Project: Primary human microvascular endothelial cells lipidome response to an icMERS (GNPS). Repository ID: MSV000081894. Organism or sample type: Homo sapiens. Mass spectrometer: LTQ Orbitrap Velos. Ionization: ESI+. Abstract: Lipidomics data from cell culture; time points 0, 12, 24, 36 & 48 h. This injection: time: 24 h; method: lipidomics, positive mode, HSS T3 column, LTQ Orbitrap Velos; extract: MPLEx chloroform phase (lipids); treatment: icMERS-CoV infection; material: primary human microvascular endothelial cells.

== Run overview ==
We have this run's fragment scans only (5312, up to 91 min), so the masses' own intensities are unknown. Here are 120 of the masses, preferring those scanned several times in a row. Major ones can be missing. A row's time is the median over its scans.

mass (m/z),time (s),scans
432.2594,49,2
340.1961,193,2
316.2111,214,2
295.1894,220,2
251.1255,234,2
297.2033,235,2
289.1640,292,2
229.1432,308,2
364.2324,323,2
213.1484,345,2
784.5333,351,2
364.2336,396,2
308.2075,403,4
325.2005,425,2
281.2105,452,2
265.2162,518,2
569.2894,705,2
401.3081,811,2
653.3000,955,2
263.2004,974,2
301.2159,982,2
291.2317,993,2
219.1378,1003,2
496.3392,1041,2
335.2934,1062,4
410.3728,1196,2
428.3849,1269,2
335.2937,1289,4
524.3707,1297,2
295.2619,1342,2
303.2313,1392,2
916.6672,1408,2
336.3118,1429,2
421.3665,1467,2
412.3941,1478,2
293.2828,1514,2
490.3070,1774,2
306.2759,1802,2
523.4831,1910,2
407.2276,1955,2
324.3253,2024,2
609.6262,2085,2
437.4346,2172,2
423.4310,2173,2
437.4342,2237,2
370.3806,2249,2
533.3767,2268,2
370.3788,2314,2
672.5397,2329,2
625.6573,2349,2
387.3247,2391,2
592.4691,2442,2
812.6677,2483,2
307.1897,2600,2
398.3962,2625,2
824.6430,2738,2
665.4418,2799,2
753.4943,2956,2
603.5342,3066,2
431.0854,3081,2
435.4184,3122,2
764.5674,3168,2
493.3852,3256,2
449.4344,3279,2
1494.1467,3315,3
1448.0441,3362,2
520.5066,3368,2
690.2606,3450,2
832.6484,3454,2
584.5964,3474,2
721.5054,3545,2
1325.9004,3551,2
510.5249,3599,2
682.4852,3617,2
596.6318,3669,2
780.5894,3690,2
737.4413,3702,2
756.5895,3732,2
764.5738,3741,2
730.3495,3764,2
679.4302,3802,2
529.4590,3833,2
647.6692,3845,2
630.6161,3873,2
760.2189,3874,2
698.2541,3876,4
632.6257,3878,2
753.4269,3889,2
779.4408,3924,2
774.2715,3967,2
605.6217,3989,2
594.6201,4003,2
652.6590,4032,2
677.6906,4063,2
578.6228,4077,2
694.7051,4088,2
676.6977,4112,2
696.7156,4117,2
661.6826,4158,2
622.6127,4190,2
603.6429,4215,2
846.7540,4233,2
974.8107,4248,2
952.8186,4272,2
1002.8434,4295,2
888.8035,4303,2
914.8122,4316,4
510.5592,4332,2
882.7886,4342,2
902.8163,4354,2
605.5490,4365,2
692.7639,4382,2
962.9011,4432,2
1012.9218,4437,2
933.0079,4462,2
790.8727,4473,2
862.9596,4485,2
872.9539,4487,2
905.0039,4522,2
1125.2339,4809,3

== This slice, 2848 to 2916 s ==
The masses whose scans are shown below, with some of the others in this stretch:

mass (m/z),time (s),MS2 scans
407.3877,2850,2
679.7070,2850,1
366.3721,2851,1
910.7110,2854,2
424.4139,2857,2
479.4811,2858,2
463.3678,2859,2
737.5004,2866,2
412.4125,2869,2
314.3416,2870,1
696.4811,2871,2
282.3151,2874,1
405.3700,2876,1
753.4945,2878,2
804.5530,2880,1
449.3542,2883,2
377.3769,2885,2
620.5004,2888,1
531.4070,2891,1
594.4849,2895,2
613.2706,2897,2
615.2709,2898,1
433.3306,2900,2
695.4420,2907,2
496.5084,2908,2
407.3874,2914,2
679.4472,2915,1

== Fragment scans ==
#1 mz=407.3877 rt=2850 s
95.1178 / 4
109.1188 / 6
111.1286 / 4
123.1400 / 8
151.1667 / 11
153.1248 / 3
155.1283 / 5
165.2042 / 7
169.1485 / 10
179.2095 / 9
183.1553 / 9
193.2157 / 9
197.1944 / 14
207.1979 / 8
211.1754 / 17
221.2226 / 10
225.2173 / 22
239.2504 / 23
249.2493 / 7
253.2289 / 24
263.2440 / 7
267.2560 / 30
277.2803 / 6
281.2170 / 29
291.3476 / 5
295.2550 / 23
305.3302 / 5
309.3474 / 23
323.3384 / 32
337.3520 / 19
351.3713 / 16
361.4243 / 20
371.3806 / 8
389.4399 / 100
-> Tentative composition C27H51O2+. A better scan would help confirm this. Some main peaks are unassigned, so the spectrum may be mixed.

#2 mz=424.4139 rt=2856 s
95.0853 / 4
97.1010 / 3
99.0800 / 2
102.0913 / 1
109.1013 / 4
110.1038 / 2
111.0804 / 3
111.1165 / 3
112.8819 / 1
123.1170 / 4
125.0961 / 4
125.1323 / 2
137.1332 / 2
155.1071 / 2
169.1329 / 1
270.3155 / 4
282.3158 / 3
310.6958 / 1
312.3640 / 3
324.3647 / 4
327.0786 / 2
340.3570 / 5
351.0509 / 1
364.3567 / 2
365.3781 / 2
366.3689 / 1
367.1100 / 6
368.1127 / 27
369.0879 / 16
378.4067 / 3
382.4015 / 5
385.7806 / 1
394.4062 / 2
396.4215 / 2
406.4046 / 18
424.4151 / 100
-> Tentative composition C27H54NO2+. Another ion of the same compound would help confirm this.

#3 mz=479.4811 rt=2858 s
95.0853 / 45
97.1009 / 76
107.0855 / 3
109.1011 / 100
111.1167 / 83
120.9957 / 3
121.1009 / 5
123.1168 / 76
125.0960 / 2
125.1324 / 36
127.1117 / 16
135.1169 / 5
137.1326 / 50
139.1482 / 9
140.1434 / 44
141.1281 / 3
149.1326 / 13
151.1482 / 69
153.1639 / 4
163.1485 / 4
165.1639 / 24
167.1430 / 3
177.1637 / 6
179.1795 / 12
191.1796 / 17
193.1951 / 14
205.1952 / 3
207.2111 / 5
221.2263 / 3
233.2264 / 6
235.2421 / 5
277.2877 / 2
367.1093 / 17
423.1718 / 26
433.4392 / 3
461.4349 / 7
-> Tentative composition C32H63O2+. A better scan would help confirm this.
Fragment ions:
  95.0853: C7H11+
  97.1009: C7H13+
  109.1011: C8H13+
  111.1167: C8H15+
  121.1009: C9H13+
  123.1168: C9H15+
  125.1324: C9H17+
  127.1117: C8H15O+
  135.1169: C10H15+
  137.1326: C10H17+
  139.1482: C10H19+
  149.1326: C11H17+
  151.1482: C11H19+
  163.1485: C12H19+
  165.1639: C12H21+
  177.1637: C13H21+
  179.1795: C13H23+
  191.1796: C14H23+
  193.1951: C14H25+
  207.2111: C15H27+
  233.2264: C17H29+
  235.2421: C17H31+

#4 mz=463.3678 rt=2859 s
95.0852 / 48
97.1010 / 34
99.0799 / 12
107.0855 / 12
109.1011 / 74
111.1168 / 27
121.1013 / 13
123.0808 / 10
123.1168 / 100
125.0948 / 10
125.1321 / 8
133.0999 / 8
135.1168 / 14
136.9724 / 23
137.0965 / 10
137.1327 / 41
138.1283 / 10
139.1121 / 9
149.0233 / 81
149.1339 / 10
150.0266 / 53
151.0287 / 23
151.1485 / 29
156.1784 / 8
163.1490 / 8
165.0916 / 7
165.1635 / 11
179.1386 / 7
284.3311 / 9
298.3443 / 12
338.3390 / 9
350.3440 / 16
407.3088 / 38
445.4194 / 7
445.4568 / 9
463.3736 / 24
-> By mass alone: 165.1635 C12H21+, 165.0916 C10H13O2+, 151.1485 C11H19+, 139.1121 C9H15O+, 138.1283 C9H16N+, 137.1327 C10H17+, 137.0965 C9H13O+, 135.1168 C10H15+, 125.1321 C9H17+, 123.1168 C9H15+, 123.0808 C8H11O+, 121.1013 C9H13+, 111.1168 C8H15+, 109.1011 C8H13+, 107.0855 C8H11+, 97.1010 C7H13+, 95.0852 C7H11+.

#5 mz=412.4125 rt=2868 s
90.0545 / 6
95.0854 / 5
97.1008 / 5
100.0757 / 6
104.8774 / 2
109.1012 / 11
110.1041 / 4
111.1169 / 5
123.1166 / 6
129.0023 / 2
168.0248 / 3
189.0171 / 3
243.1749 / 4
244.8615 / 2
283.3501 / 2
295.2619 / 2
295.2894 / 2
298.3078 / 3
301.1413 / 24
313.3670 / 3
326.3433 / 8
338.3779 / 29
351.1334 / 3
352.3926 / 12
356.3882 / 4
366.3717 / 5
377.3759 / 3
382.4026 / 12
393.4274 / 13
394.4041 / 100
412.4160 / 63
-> Likely formula C26H53NO2 ([M+H]+, ion C26H54NO2+). A better scan would help confirm this.
Fragment ions:
  90.0545: C3H8NO2+
  95.0854: C7H11+
  97.1008: C7H13+
  100.0757: C5H10NO+
  109.1012: C8H13+
  111.1169: C8H15+
  123.1166: C9H15+
  338.3779: C23H48N+
  352.3926: C24H50N+
  356.3882: C23H50NO+
  366.3717: C24H48NO+
  382.4026: C25H52NO+
  394.4041: C26H52NO+
  412.4160: C26H54NO2+ precursor

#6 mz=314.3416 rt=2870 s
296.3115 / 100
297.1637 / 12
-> Tentative composition C20H44NO+. Some main peaks are unassigned, so the spectrum may be mixed.

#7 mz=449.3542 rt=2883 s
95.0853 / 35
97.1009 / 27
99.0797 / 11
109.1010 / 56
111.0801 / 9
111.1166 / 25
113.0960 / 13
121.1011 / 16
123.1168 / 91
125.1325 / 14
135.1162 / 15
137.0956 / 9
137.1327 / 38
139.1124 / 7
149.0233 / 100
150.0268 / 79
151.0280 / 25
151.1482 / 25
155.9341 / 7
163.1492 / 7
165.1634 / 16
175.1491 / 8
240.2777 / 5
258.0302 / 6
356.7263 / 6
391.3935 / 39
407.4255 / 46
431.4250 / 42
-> By mass alone: 165.1634 C12H21+, 151.1482 C11H19+, 139.1124 C9H15O+, 137.1327 C10H17+, 135.1162 C10H15+, 125.1325 C9H17+, 123.1168 C9H15+, 121.1011 C9H13+, 113.0960 C7H13O+, 111.1166 C8H15+, 109.1010 C8H13+, 97.1009 C7H13+, 95.0853 C7H11+.

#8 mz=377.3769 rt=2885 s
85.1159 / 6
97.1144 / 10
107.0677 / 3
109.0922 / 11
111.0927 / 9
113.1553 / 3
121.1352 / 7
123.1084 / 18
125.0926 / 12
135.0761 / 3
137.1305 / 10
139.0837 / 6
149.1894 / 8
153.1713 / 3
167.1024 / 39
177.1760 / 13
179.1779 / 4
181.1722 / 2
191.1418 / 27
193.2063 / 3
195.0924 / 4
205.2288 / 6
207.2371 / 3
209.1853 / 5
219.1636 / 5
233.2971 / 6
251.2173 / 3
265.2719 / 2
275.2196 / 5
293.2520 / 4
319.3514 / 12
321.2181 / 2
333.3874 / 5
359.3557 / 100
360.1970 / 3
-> Tentative composition C26H49O+. A better scan would help confirm this. Some main peaks are unassigned, so the spectrum may be mixed.

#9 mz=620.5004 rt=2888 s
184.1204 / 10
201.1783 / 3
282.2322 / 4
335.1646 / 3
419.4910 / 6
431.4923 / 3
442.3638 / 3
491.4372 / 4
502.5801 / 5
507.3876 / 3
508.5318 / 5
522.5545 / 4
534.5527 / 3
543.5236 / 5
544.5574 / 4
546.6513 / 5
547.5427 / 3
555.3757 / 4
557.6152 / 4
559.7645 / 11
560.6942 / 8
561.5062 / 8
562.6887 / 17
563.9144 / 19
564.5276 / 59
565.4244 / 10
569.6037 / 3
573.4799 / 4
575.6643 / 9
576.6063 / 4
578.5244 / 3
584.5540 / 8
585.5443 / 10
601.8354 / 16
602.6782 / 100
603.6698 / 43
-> Tentative composition C34H71NO6P+. Some main peaks are unassigned, so the spectrum may be mixed.

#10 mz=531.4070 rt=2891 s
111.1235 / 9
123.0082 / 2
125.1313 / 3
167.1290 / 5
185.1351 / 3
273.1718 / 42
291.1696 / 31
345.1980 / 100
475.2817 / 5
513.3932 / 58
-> Tentative composition C30H59O5S+. A better scan would help confirm this. Some main peaks are unassigned, so the spectrum may be mixed.

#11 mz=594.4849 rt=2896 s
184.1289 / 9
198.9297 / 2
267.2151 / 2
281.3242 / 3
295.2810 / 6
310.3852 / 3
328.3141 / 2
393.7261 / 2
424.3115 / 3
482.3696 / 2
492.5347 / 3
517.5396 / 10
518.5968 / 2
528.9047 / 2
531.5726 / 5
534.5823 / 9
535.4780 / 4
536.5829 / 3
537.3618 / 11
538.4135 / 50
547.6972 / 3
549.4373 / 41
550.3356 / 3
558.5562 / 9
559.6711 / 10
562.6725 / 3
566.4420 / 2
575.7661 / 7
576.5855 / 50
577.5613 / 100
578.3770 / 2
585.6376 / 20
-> Composition C32H69NO6P+; not identified further. A better scan would help confirm this. Some main peaks are unassigned, so the spectrum may be mixed.

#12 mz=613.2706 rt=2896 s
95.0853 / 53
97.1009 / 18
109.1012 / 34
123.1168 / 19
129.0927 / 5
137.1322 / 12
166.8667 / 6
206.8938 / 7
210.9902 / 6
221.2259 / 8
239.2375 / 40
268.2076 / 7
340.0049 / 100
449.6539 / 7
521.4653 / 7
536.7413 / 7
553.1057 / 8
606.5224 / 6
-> By mass alone: 137.1322 C10H17+, 123.1168 C9H15+, 109.1012 C8H13+, 97.1009 C7H13+, 95.0853 C7H11+. Formula candidates: C27H41N4O12+, score 0.09.

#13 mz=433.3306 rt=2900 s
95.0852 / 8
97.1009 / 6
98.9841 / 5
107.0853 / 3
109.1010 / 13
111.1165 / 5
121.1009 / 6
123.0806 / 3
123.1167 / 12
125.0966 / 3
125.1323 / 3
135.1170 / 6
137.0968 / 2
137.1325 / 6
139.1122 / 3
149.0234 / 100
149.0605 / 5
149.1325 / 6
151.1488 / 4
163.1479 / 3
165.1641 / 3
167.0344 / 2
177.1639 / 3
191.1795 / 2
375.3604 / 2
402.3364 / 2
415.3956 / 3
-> Likely formula C27H44O4 ([M+H]+, ion C27H45O4+). Class: Benzene and substituted derivatives.
Fragment ions:
  95.0852: C7H11+
  97.1009: C7H13+
  109.1010: C8H13+
  111.1165: C8H15+
  121.1009: C9H13+
  123.1167: C9H15+
  135.1170: C10H15+
  137.1325: C10H17+
  149.0234: C8H5O3+
  149.0605: C9H9O2+
  149.1325: C11H17+

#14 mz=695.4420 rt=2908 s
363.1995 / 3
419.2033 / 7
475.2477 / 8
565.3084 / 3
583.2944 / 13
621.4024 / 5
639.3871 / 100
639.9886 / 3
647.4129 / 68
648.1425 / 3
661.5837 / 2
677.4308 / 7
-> No confident match or formula.

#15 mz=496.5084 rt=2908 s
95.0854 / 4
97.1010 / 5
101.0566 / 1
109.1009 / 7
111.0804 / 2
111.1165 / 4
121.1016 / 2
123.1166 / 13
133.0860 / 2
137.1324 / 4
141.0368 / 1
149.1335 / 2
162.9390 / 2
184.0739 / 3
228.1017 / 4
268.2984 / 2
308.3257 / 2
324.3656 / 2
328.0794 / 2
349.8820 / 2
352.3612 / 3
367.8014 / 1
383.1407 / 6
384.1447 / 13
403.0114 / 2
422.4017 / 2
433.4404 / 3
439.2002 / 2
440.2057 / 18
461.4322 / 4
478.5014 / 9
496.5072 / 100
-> Composition C32H66NO2+; not identified further. A better scan would help confirm this.

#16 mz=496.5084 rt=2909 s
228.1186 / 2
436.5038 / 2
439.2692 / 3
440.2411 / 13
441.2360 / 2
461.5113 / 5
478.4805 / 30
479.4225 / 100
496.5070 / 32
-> Composition C32H66NO2+; not identified further. A better scan would help confirm this. Some main peaks are unassigned, so the spectrum may be mixed.

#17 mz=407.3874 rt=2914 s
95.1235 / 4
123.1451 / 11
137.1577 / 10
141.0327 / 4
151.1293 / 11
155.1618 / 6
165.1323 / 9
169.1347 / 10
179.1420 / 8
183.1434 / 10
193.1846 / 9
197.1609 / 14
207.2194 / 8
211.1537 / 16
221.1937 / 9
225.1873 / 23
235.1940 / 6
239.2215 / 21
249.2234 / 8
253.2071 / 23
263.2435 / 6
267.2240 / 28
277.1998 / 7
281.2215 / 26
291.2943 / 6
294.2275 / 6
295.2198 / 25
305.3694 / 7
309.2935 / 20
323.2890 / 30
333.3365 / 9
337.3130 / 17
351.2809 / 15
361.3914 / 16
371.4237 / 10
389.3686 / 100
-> Composition C27H51O2+; not identified further. A better scan would help confirm this. Some main peaks are unassigned, so the spectrum may be mixed.

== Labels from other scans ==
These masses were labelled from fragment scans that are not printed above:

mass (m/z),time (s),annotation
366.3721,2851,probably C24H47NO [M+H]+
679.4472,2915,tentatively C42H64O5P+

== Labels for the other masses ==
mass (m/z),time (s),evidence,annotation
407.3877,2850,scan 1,tentatively C27H51O2+ (the spectrum may be mixed)
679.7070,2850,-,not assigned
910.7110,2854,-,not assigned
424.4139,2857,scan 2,tentatively C27H54NO2+
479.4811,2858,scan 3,tentatively C32H63O2+
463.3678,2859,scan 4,not assigned
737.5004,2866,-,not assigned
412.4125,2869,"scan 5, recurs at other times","probably C26H53NO2 [M+H]+ (perhaps background, or a peak's tail)"
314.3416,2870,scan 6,tentatively C20H44NO+ (the spectrum may be mixed)
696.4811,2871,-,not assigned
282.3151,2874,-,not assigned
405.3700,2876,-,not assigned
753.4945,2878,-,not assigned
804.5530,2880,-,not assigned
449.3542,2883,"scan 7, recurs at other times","not assigned (perhaps background, or a peak's tail)"
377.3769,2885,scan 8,tentatively C26H49O+ (the spectrum may be mixed)
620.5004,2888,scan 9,tentatively C34H71NO6P+ (the spectrum may be mixed)
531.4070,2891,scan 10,tentatively C30H59O5S+ (the spectrum may be mixed)
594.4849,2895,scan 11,probably C32H69NO6P+ (the spectrum may be mixed)
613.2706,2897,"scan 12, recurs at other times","not assigned (perhaps background, or a peak's tail)"
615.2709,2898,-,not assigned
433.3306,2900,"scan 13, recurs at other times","probably C27H44O4 [M+H]+ (perhaps background, or a peak's tail)"
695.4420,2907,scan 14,not assigned
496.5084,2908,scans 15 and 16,probably C32H66NO2+
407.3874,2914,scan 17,probably C27H51O2+ (the spectrum may be mixed)